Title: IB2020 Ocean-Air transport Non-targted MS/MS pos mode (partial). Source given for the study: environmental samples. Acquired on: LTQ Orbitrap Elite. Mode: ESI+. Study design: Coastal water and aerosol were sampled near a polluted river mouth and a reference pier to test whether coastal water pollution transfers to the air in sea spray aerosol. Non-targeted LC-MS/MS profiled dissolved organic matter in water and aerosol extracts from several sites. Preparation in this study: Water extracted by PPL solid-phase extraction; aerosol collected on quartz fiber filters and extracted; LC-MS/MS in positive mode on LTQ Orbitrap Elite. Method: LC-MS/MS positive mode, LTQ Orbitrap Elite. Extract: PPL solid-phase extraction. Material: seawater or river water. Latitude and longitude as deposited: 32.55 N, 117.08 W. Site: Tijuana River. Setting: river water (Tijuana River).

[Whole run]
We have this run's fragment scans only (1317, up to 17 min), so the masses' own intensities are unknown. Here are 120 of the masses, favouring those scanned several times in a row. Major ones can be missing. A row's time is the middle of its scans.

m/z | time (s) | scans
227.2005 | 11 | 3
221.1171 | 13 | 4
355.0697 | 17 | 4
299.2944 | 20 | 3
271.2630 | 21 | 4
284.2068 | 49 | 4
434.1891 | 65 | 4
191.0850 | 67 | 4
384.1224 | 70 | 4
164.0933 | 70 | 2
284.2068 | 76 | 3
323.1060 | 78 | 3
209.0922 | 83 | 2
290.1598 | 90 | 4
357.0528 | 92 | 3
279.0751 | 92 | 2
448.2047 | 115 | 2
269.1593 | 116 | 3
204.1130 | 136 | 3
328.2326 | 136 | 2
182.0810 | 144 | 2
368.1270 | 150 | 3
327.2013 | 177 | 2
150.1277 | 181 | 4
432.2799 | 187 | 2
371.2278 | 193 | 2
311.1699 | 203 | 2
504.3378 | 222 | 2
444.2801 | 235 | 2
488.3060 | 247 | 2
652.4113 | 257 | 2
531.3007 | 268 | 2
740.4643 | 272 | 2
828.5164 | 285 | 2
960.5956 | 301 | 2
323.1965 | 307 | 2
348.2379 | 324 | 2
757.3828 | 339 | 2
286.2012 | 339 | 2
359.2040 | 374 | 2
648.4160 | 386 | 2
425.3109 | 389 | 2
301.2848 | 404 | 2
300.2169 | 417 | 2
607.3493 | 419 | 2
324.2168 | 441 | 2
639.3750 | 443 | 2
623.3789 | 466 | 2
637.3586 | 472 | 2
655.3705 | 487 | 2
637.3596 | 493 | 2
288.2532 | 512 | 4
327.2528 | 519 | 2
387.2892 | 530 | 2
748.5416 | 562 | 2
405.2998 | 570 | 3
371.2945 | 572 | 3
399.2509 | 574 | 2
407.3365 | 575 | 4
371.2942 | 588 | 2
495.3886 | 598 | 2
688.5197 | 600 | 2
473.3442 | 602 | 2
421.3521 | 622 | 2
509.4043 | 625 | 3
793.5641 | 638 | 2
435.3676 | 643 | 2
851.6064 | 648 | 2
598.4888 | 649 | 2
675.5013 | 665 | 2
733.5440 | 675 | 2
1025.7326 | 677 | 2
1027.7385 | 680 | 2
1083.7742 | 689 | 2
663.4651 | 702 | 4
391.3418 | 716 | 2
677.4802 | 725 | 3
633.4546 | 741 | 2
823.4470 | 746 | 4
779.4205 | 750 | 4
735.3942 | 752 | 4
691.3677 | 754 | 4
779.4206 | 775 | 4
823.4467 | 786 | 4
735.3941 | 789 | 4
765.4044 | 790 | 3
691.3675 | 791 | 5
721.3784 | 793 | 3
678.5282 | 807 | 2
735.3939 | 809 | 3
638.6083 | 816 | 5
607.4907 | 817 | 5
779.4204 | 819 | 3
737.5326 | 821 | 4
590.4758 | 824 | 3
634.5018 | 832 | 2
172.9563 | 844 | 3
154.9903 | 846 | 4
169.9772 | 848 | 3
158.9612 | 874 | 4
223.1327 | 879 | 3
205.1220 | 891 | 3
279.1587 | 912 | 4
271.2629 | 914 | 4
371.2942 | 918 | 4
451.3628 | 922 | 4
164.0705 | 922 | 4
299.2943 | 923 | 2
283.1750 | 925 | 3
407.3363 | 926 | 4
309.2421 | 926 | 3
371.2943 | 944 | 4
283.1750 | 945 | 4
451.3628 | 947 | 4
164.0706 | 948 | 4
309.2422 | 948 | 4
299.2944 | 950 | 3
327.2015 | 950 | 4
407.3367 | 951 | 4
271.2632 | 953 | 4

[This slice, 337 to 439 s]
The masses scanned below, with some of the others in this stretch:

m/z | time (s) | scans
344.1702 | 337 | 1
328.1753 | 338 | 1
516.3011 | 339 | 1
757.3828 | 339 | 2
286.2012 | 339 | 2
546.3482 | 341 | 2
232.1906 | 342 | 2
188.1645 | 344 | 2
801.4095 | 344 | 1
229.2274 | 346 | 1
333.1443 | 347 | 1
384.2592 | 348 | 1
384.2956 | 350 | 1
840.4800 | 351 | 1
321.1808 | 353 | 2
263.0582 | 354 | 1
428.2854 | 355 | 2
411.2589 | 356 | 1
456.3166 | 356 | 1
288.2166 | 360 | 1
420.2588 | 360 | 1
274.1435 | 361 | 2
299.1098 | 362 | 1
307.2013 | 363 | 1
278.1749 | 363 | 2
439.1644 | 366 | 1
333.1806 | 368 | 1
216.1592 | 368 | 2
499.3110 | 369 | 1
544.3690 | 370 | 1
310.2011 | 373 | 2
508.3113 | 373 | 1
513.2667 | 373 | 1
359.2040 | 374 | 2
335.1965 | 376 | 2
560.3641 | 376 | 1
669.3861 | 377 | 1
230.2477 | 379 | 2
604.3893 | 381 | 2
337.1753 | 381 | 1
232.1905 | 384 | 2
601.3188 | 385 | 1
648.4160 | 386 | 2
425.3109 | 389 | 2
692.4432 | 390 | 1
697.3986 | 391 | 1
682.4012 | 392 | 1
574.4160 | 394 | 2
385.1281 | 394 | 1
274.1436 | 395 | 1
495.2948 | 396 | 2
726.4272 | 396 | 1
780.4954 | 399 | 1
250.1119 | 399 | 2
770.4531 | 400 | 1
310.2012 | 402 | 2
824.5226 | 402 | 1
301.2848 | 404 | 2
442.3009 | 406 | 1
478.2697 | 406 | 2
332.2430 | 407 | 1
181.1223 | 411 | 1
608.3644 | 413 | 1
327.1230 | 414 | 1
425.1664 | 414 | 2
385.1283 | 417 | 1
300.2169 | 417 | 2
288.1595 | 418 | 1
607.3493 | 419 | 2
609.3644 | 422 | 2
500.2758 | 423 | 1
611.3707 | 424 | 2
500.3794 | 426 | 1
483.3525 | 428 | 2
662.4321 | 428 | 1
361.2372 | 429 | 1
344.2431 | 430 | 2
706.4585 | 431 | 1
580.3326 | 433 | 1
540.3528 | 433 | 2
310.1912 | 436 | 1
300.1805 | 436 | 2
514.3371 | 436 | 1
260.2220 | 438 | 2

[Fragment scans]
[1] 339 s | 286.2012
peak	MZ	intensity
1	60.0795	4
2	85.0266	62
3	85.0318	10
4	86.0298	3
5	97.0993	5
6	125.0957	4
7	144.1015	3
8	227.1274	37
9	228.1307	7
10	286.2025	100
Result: [M+H]+ of CAR 8:1, C15H27NO4 (rule-based lipid annotation).
Peak assignments: 125.0957 C8H13O+ | 144.1015 C7H14NO2+ | 227.1274 C12H19O4+ (C3H9N lost) | 286.2025 precursor

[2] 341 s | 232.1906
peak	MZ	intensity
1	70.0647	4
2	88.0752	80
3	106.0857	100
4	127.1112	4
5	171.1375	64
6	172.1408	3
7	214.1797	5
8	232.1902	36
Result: [M+H]+ of C12H25NO3, probably N,N-bis(2-hydroxyethyl)octanamide, CCCCCCCC(=O)N(CCO)CCO. Estimated probability 0.78. Likely class: Fatty Acyls.
Peak assignments: 70.0647 C4H8N+ | 88.0752 C4H10NO+ | 106.0857 C4H12NO2+ from *N(CCO)CCO | 171.1375 C10H19O2+ (C2H7NO lost) | 214.1797 C12H24NO2+ (H2O lost) | 232.1902 precursor
Possible structures for C12H25NO3 [M+H]+ (probability): N,N-bis(2-hydroxyethyl)octanamide, CCCCCCCC(=O)N(CCO)CCO 0.78 | something else 0.22

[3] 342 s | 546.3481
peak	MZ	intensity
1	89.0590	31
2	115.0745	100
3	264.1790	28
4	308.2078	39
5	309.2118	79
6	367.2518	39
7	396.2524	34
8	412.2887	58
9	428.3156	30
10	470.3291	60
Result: The ion is C24H52NO12+. A better scan would help confirm this.

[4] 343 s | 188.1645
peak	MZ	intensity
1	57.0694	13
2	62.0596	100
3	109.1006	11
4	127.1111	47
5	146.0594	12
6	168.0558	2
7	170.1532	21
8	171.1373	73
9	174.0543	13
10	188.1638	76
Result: [M+H]+ of C10H21NO2; best candidate, uncertain: NAE 8:0, CCCCCCCC(=O)NCCO. Estimated probability 0.53. Likely class: Organonitrogen compounds.
Peak assignments: 57.0694 C4H9+ | 62.0596 C2H8NO+ | 109.1006 C8H13+ | 127.1111 C8H15O+ (C2H7NO lost) | 170.1532 C10H20NO+ (H2O lost) | 171.1373 C10H19O2+ (NH3 lost) | 188.1638 precursor
Possible structures for C10H21NO2 [M+H]+ (probability): NAE 8:0, CCCCCCCC(=O)NCCO 0.53 | 2-aminoethyl octanoate, CCCCCCCC(=O)OCCN (in silico) 0.03 | something else 0.44

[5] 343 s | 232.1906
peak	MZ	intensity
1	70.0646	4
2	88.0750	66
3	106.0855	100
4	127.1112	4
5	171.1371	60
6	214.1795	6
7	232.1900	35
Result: [M+H]+ of C12H25NO3, probably N,N-bis(2-hydroxyethyl)octanamide, CCCCCCCC(=O)N(CCO)CCO. Estimated probability 0.78. Likely class: Fatty Acyls.
Peak assignments: 88.0750 C4H10NO+ | 106.0855 C4H12NO2+ from *N(CCO)CCO | 127.1112 C8H15O+ from *C(=O)CCCCCCC | 171.1371 C10H19O2+ (C2H7NO lost) | 214.1795 C12H24NO2+ (H2O lost) | 232.1900 precursor
Possible structures for C12H25NO3 [M+H]+ (probability): N,N-bis(2-hydroxyethyl)octanamide, CCCCCCCC(=O)N(CCO)CCO 0.78 | something else 0.22

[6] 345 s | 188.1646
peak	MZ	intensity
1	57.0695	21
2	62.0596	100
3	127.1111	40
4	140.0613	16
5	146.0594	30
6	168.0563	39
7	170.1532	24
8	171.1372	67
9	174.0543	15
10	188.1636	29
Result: [M+H]+ of C10H21NO2; best candidate, uncertain: NAE 8:0, CCCCCCCC(=O)NCCO. Estimated probability 0.53. Likely class: Organonitrogen compounds.
Peak assignments: 57.0695 C4H9+ | 62.0596 C2H8NO+ | 127.1111 C8H15O+ (C2H7NO lost) | 170.1532 C10H20NO+ (H2O lost) | 171.1372 C10H19O2+ (NH3 lost) | 188.1636 precursor
Possible structures for C10H21NO2 [M+H]+ (probability): NAE 8:0, CCCCCCCC(=O)NCCO 0.53 | 2-aminoethyl octanoate, CCCCCCCC(=O)OCCN (in silico) 0.03 | something else 0.44

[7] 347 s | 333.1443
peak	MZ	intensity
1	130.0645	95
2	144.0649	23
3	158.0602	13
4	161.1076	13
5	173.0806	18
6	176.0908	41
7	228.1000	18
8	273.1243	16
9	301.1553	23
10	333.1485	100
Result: Ion formula probably C17H21N2O5+. Estimated probability 0.51.
Peak assignments: 130.0645 C9H8N+ | 144.0649 C6H10NO3+ | 158.0602 C10H8NO+ | 173.0806 C8H13O4+ | 176.0908 C7H14NO4+ | 228.1000 C14H14NO2+
Possible structures for C17H20N2O5 [M+H]+ (probability): COC(=O)CCC(NC(=O)Cc1c[nH]c2ccccc12)C(=O)OC 0.20 | something else 0.80

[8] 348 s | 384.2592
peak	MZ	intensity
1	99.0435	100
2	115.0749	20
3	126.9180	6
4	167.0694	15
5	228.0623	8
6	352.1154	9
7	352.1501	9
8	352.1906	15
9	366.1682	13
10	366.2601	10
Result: Small ions: 115.0749 C6H11O2+, 99.0435 C5H7O2+. No confident formula. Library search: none.

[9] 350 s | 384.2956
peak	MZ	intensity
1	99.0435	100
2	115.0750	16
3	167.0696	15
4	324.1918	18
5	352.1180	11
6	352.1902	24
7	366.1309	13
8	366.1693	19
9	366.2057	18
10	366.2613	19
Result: Small ions: 167.0696 C9H11O3+, 115.0750 C6H11O2+, 99.0435 C5H7O2+. No confident formula. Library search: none.

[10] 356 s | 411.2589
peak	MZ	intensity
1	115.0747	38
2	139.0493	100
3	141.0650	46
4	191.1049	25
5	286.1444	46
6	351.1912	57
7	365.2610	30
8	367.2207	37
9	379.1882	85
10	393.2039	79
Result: Small ions: 141.0650 C6H9N2O2+, 139.0493 C6H7N2O2+, 115.0747 C6H11O2+. No confident formula. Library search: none.

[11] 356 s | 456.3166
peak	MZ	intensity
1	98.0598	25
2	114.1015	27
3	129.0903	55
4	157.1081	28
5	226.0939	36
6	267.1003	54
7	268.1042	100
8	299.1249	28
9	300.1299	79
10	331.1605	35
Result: The ion is C21H46NO9+. A better scan would help confirm this.

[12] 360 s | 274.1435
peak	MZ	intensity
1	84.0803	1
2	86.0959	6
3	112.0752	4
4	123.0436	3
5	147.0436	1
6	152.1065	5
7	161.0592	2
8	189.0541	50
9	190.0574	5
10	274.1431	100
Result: [M+H]+ of C16H19NO3; best candidate, uncertain: O=C(C=CC=Cc1ccc(O)c(O)c1)N1CCCCC1. Estimated probability 0.66. Likely class: Piperidines.
Peak assignments: 86.0959 C5H12N+ | 112.0752 C6H10NO+ | 123.0436 C7H7O2+ | 152.1065 C9H14NO+ | 161.0592 C10H9O2+ | 189.0541 C11H9O3+ (C5H11N lost) | 274.1431 precursor
Possible structures for C16H19NO3 [M+H]+ (probability): O=C(C=CC=Cc1ccc(O)c(O)c1)N1CCCCC1 0.66 | something else 0.34

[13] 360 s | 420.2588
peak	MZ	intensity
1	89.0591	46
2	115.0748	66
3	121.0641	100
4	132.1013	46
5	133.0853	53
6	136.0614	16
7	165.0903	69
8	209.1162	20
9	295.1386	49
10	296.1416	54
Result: The ion is C20H38NO8+. Estimated probability 0.91.
Peak assignments: 89.0591 C4H9O2+ | 115.0748 C6H11O2+ | 121.0641 C8H9O+ | 133.0853 C6H13O3+ | 165.0903 C10H13O2+ | 209.1162 C12H17O3+

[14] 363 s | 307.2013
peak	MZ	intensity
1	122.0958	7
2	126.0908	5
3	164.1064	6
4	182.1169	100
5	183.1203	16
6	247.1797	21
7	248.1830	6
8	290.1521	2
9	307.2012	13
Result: Likely formula C17H26N2O3 ([M+H]+, ion C17H27N2O3+). Estimated probability 0.81.
Peak assignments: 122.0958 C8H12N+ | 126.0908 C7H12NO+ | 164.1064 C10H14NO+ | 182.1169 C10H16NO2+ | 247.1797 C15H23N2O+ (C2H4O2 lost) | 307.2012 precursor

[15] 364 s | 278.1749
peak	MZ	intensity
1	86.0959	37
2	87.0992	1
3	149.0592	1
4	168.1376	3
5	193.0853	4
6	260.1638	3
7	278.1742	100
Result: [M+H]+ of C16H23NO3, probably O=C(CCCCc1ccc(O)c(O)c1)N1CCCCC1. Estimated probability 0.80. Likely class: Piperidines.
Peak assignments: 86.0959 C5H12N+ from *N1CCCCC1 | 168.1376 C10H18NO+ from *CCCCC(=O)N1CCCCC1 | 193.0853 C11H13O3+ from *C(=O)CCCCc1ccc(O)c(O)c1 | 260.1638 C16H22NO2+ (H2O lost) | 278.1742 precursor
Possible structures for C16H23NO3 [M+H]+ (probability): O=C(CCCCc1ccc(O)c(O)c1)N1CCCCC1 0.80 | something else 0.20

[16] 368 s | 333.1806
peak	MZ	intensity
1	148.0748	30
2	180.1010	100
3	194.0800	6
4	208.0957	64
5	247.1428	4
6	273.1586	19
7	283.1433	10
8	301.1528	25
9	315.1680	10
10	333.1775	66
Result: The ion is C18H25N2O4+. Estimated probability 0.98.
Peak assignments: 148.0748 C9H10NO+ | 180.1010 C10H14NO2+ | 194.0800 C10H12NO3+ | 208.0957 C11H14NO3+ | 273.1586 C16H21N2O2+ (C2H4O2 lost) | 283.1433 C17H19N2O2+ | 301.1528 C17H21N2O3+ (CH4O lost) | 315.1680 C18H23N2O3+ (H2O lost) | 333.1775 precursor

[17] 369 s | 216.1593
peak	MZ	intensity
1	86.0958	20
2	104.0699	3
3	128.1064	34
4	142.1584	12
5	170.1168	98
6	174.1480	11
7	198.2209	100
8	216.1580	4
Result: The ion is C11H22NO3+. Estimated probability 0.99. Likely class: Carboxylic acids and derivatives.
Peak assignments: 86.0958 C5H12N+ | 128.1064 C7H14NO+ (C4H8O2 lost) | 142.1584 C9H20N+ (C2H2O3 lost) | 170.1168 C9H16NO2+ (C2H6O lost) | 174.1480 C9H20NO2+ (C2H2O lost) | 216.1580 precursor

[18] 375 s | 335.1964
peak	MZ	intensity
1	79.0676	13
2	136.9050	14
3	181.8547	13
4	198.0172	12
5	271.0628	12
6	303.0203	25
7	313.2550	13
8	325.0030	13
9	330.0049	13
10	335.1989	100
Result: The ion is C18H27N2O4+. A better scan would help confirm this.

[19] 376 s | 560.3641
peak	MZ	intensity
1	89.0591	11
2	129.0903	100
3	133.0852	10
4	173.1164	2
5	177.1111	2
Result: Likely formula C25H50O12 ([M+NH4]+, ion C25H54NO12+). Estimated probability 0.99.
Peak assignments: 89.0591 C4H9O2+ | 129.0903 C7H13O2+ | 133.0852 C6H13O3+
Possible structures for C25H50O12 [M+NH4]+ (probability): CCC(C)C(=O)OCCOCCOCCOCCOCCOCCOCCOCCOCCOCCO 0.19 | CCCCC(=O)OCCOCCOCCOCCOCCOCCOCCOCCOCCOCCO (in silico) 0.07 | CC(C)CC(=O)OCCOCCOCCOCCOCCOCCOCCOCCOCCOCCO (in silico) 0.05 | something else 0.69

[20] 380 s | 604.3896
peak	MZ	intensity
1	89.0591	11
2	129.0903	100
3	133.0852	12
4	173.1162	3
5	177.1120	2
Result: Likely formula C27H54O13 ([M+NH4]+, ion C27H58NO13+). Estimated probability 0.98.
Peak assignments: 89.0591 C4H9O2+ | 129.0903 C7H13O2+ | 133.0852 C6H13O3+
Possible structures for C27H54O13 [M+NH4]+ (probability): CCC(C)C(=O)OCCOCCOCCOCCOCCOCCOCCOCCOCCOCCOCCO 0.23 | CC(C)CC(=O)OCCOCCOCCOCCOCCOCCOCCOCCOCCOCCOCCO (in silico) 0.06 | CCCCC(=O)OCCOCCOCCOCCOCCOCCOCCOCCOCCOCCOCCO (in silico) 0.05 | something else 0.66

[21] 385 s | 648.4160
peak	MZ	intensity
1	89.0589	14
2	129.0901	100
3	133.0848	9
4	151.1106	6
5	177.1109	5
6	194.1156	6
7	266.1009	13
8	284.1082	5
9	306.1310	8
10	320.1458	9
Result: Likely formula C29H58O14 ([M+NH4]+, ion C29H62NO14+). Estimated probability 0.92.
Peak assignments: 89.0589 C4H9O2+ | 129.0901 C7H13O2+ | 133.0848 C6H13O3+ | 151.1106 C10H15O+ | 177.1109 C8H17O4+ | 266.1009 C13H16NO5+
Possible structures for C29H58O14 [M+NH4]+ (probability): CCC(C)C(=O)OCCOCCOCCOCCOCCOCCOCCOCCOCCOCCOCCOCCO 0.18 | CC(C)CC(=O)OCCOCCOCCOCCOCCOCCOCCOCCOCCOCCOCCOCCO (in silico) 0.06 | CCCCC(=O)OCCOCCOCCOCCOCCOCCOCCOCCOCCOCCOCCOCCO (in silico) 0.05 | something else 0.71

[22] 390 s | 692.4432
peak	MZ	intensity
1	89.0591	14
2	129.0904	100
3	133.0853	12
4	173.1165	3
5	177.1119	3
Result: Likely formula C31H62O15 ([M+NH4]+, ion C31H66NO15+). Estimated probability 0.98.
Peak assignments: 89.0591 C4H9O2+ | 129.0904 C7H13O2+ | 133.0853 C6H13O3+
Possible structures for C31H62O15 [M+NH4]+ (probability): CCC(C)C(=O)OCCOCCOCCOCCOCCOCCOCCOCCOCCOCCOCCOCCOCCO (in silico) 0.05 | CCCCC(=O)OCCOCCOCCOCCOCCOCCOCCOCCOCCOCCOCCOCCOCCO (in silico) 0.04 | CC(C)CC(=O)OCCOCCOCCOCCOCCOCCOCCOCCOCCOCCOCCOCCOCCO (in silico) 0.03 | something else 0.88

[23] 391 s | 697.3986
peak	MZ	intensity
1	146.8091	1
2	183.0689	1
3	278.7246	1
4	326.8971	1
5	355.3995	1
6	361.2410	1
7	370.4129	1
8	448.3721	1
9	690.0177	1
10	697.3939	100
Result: Elutes with scan 22, and together they fit one molecule, C31H62O15, as [M+NH4]+ there and [M+Na]+ here. The ion is then C31H62NaO15+.

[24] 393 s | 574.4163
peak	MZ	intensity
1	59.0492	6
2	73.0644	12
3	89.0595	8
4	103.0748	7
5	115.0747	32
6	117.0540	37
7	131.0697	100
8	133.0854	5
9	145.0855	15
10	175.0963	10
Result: Likely formula C27H56O11 ([M+NH4]+, ion C27H60NO11+). Estimated probability 0.82.
Peak assignments: 59.0492 C3H7O+ | 73.0644 C4H9O+ | 89.0595 C4H9O2+ | 103.0748 C5H11O2+ | 115.0747 C6H11O2+ | 117.0540 C5H9O3+ | 131.0697 C6H11O3+ | 133.0854 C6H13O3+ | 145.0855 C7H13O3+ | 175.0963 C8H15O4+

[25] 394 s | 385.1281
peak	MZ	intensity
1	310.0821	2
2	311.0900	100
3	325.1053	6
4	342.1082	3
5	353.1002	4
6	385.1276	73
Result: Likely formula C21H20O7 ([M+H]+, ion C21H21O7+). Estimated probability 0.96.
Peak assignments: 311.0900 C18H15O5+ (C3H6O2 lost) | 325.1053 C19H17O5+ (C2H4O2 lost) | 353.1002 C20H17O6+ (CH4O lost) | 385.1276 precursor

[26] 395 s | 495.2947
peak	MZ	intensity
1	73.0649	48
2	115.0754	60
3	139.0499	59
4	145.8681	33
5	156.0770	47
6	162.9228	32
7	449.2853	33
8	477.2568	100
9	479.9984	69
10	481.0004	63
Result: Ion formula probably C27H43O8+. A better scan would help confirm this.

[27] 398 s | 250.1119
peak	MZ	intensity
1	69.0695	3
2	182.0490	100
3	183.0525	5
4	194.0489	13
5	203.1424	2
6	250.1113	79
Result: [M+H]+ of C11H15N5S; best candidate, uncertain: N-(3-methylbut-2-enyl)-2-methylsulfanyl-7H-purin-6-amine, CSc1nc(NCC=C(C)C)c2[nH]cnc2n1. Estimated probability 0.62.
Peak assignments: 182.0490 C6H8N5S+ (C5H8 lost) | 194.0489 C7H8N5S+ (C4H8 lost) | 250.1113 precursor
Possible structures for C11H15N5S [M+H]+ (probability): N-(3-methylbut-2-enyl)-2-methylsulfanyl-7H-purin-6-amine, CSc1nc(NCC=C(C)C)c2[nH]cnc2n1 0.62 | something else 0.38

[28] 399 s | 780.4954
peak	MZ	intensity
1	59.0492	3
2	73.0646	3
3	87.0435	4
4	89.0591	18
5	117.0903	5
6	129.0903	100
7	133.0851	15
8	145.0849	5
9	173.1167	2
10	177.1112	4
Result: Small ions: 133.0851 C6H13O3+, 129.0903 C7H13O2+, 89.0591 C4H9O2+. Commonly read as 133.0851 (polyethylene glycol unit), 89.0591 (polyethylene glycol unit), though other structures fit. No confident formula. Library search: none.

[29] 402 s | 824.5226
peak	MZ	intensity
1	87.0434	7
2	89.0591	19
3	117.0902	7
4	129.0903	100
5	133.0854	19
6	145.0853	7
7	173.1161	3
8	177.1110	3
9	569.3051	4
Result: Small ions: 145.0853 C7H13O3+, 133.0854 C6H13O3+, 129.0903 C7H13O2+, 117.0902 C6H13O2+, 89.0591 C4H9O2+, 87.0434 C4H7O2+. Commonly read as 133.0854 (polyethylene glycol unit), 89.0591 (polyethylene glycol unit), though other structures fit. No confident formula. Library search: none.

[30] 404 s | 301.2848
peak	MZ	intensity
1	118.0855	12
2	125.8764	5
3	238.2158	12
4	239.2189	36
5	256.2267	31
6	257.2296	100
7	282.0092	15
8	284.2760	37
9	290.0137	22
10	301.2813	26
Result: The ion is C17H37N2O2+. A better scan would help confirm this.

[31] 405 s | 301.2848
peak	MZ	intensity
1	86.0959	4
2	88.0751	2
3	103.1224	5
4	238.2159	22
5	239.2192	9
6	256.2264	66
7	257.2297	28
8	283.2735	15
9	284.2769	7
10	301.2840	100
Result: Likely formula C17H36N2O2 ([M+H]+, ion C17H37N2O2+). Estimated probability 0.87.
Peak assignments: 86.0959 C5H12N+ | 103.1224 C5H15N2+ | 238.2159 C15H28NO+ | 256.2264 C15H30NO2+ (C2H7N lost) | 283.2735 C17H35N2O+ (H2O lost) | 301.2840 precursor

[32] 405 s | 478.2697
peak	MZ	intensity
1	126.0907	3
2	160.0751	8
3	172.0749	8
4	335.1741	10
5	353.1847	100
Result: Likely formula C28H35N3O4 ([M+H]+, ion C28H36N3O4+). Estimated probability 0.82.
Peak assignments: 160.0751 C10H10NO+ | 172.0749 C11H10NO+ | 335.1741 C21H23N2O2+ | 353.1847 C21H25N2O3+

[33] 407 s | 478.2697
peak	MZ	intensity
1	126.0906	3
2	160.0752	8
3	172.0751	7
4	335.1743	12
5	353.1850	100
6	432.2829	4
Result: Likely formula C28H35N3O4 ([M+H]+, ion C28H36N3O4+). Estimated probability 0.82.
Peak assignments: 160.0752 C10H10NO+ | 172.0751 C11H10NO+ | 335.1743 C21H23N2O2+ | 353.1850 C21H25N2O3+

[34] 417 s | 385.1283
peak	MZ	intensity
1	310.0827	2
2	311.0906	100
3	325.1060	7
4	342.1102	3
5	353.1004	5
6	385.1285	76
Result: Likely formula C21H20O7 ([M+H]+, ion C21H21O7+). Estimated probability 0.96.
Peak assignments: 311.0906 C18H15O5+ (C3H6O2 lost) | 325.1060 C19H17O5+ (C2H4O2 lost) | 353.1004 C20H17O6+ (CH4O lost) | 385.1285 precursor

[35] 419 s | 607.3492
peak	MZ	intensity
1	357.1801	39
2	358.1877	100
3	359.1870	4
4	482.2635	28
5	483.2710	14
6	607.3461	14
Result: Ion formula probably C34H47N4O6+. Estimated probability 0.69.
Peak assignments: 357.1801 C20H25N2O4+ | 358.1877 C20H26N2O4+• | 482.2635 C27H36N3O5+ | 483.2710 C29H39O6+ | 607.3461 precursor
Possible structures for C34H46N4O6 [M+H]+ (probability): CCC1=C(C)C(Cc2[nH]c(C=C3N=C(CC4NC(=O)C(C)C4CC)C(C)=C3CCC(=O)O)c(CCC(=O)OC)c2C)NC1=O (in silico) 0.14 | CCC1=C(C)C(Cc2[nH]c(C=C3N=C(CC4NC(=O)C(C)C4CC)C(C)=C3CCC(=O)OC)c(CCC(=O)O)c2C)NC1=O (in silico) 0.03 | something else 0.83

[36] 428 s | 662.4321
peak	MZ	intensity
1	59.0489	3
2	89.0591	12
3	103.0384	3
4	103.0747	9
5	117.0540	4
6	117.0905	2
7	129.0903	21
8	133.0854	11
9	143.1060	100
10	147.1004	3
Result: Likely formula C30H60O14 ([M+NH4]+, ion C30H64NO14+). Estimated probability 0.97.
Peak assignments: 89.0591 C4H9O2+ | 103.0747 C5H11O2+ | 129.0903 C7H13O2+ | 133.0854 C6H13O3+ | 143.1060 C8H15O2+
Possible structures for C30H60O14 [M+NH4]+ (probability): CCCCCC(=O)OCCOCCOCCOCCOCCOCCOCCOCCOCCOCCOCCOCCO 0.12 | C=CCOCCOCCOCCOCCOCCOCCOCCOCCOCCOCCOCCOCCOCCOC 0.04 | COCCOCCOCCOCCOCCOCCOCCOCCOCCOCCOCCOCCC(=O)OC(C)(C)C 0.04 | something else 0.80

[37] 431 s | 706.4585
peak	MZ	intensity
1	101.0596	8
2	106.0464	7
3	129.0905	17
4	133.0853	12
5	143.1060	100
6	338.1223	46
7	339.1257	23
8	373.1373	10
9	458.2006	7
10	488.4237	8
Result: Small ions: 143.1060 C8H15O2+, 133.0853 C6H13O3+, 129.0905 C7H13O2+, 101.0596 C5H9O2+. No confident formula. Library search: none.

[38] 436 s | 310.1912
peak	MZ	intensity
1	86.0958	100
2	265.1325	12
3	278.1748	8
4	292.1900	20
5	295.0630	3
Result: Precursor loses C2H7N to 265.1325. Ranked ion formulas (unconfirmed): C19H24N3O+, score 0.81. If right, neutral C19H23N3O, [M+H]+. Under C19H24N3O+: fragment formulas: 265.1325 C17H17N2O+, 86.0958 C5H12N+. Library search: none.

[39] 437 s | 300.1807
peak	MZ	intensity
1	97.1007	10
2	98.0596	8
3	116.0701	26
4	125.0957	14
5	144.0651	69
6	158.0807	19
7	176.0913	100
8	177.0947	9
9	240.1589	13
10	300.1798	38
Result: The ion is C15H26NO5+. Estimated probability 0.99.
Peak assignments: 97.1007 C7H13+ | 98.0596 C5H8NO+ | 116.0701 C5H10NO2+ | 125.0957 C8H13O+ | 144.0651 C6H10NO3+ | 158.0807 C7H12NO3+ | 176.0913 C7H14NO4+ | 240.1589 C13H22NO3+ (C2H4O2 lost) | 300.1798 precursor

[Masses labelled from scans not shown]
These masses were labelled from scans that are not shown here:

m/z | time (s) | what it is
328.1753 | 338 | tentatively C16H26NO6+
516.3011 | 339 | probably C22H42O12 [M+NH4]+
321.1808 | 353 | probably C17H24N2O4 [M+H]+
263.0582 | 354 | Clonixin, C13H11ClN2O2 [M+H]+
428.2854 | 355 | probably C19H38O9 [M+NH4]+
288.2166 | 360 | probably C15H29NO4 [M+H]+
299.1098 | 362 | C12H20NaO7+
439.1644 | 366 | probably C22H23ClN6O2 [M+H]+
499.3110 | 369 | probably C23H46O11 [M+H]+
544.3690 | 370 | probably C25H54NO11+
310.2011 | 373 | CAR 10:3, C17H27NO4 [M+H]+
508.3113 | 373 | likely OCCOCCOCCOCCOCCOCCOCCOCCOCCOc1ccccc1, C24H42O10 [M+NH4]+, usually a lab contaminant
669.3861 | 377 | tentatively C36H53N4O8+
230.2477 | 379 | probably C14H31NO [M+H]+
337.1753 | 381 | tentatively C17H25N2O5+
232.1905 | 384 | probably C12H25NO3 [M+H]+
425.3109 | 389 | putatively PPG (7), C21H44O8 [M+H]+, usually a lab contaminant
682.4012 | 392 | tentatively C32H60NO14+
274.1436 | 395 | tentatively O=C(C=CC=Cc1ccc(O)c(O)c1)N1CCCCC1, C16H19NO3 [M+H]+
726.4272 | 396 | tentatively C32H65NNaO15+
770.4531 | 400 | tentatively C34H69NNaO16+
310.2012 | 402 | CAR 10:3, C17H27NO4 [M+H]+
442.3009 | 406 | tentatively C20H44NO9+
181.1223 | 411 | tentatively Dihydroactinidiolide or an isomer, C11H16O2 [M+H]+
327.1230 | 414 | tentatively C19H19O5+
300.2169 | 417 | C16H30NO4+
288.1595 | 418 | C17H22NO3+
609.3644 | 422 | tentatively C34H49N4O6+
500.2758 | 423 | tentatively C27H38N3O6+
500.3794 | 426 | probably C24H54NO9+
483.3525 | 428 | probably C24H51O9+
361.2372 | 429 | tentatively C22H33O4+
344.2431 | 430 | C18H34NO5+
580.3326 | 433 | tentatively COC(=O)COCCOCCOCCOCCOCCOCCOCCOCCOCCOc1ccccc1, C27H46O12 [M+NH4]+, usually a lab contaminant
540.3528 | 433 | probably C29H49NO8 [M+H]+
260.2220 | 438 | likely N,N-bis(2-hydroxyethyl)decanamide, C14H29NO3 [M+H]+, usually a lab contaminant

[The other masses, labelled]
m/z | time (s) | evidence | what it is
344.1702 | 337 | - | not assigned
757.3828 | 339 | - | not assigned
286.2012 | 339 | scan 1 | CAR 8:1, C15H27NO4 [M+H]+
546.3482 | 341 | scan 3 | probably C24H52NO12+
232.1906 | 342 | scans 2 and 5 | likely N,N-bis(2-hydroxyethyl)octanamide, C12H25NO3 [M+H]+, usually a lab contaminant
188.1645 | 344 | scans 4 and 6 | tentatively NAE 8:0, C10H21NO2 [M+H]+
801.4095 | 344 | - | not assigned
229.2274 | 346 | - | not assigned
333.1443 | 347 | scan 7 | tentatively C17H21N2O5+
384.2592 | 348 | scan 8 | not assigned
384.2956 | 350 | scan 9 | not assigned
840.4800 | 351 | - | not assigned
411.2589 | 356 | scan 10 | not assigned
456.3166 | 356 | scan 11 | probably C21H46NO9+
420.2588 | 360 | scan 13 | C20H38NO8+
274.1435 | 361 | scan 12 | tentatively O=C(C=CC=Cc1ccc(O)c(O)c1)N1CCCCC1, C16H19NO3 [M+H]+
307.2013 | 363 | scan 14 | probably C17H26N2O3 [M+H]+
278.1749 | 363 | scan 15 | likely O=C(CCCCc1ccc(O)c(O)c1)N1CCCCC1, C16H23NO3 [M+H]+
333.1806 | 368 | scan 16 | C18H25N2O4+
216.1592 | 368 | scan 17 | C11H22NO3+
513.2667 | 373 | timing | probably [M+Na]+ of the molecule that gives 508.3113 (likely OCCOCCOCCOCCOCCOCCOCCOCCOCCOc1ccccc1), usually a lab contaminant
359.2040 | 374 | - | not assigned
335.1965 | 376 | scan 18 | probably C18H27N2O4+
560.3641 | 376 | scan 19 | probably C25H50O12 [M+NH4]+
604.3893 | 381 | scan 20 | probably C27H54O13 [M+NH4]+
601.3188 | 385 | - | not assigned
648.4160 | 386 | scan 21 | probably C29H58O14 [M+NH4]+
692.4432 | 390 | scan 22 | probably C31H62O15 [M+NH4]+
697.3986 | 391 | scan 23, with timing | probably [M+Na]+ of the molecule that gives 692.4432 (C31H62O15)
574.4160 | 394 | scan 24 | probably C27H56O11 [M+NH4]+
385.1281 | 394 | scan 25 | probably C21H20O7 [M+H]+
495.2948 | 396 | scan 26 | tentatively C27H43O8+
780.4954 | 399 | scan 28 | not assigned
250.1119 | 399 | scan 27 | tentatively N-(3-methylbut-2-enyl)-2-methylsulfanyl-7H-purin-6-amine, C11H15N5S [M+H]+
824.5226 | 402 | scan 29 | not assigned
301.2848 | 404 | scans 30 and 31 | probably C17H36N2O2 [M+H]+
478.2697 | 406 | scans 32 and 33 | probably C28H35N3O4 [M+H]+
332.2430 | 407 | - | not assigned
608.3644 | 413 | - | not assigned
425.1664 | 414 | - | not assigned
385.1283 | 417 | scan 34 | probably C21H20O7 [M+H]+
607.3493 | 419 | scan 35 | tentatively C34H47N4O6+
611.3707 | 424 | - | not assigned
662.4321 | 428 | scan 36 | probably C30H60O14 [M+NH4]+
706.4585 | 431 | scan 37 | not assigned
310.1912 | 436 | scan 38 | not assigned
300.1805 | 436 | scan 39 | C15H26NO5+
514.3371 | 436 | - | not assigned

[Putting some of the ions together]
- At 373 s, 2 masses probably come from one molecule, likely OCCOCCOCCOCCOCCOCCOCCOCCOCCOc1ccccc1 (C24H42O10), usually a lab contaminant: 508.3113 [M+NH4]+ and 513.2667 [M+Na]+.
- At 390 s, 2 masses probably come from one molecule, C31H62O15: 692.4432 [M+NH4]+ and 697.3986 [M+Na]+.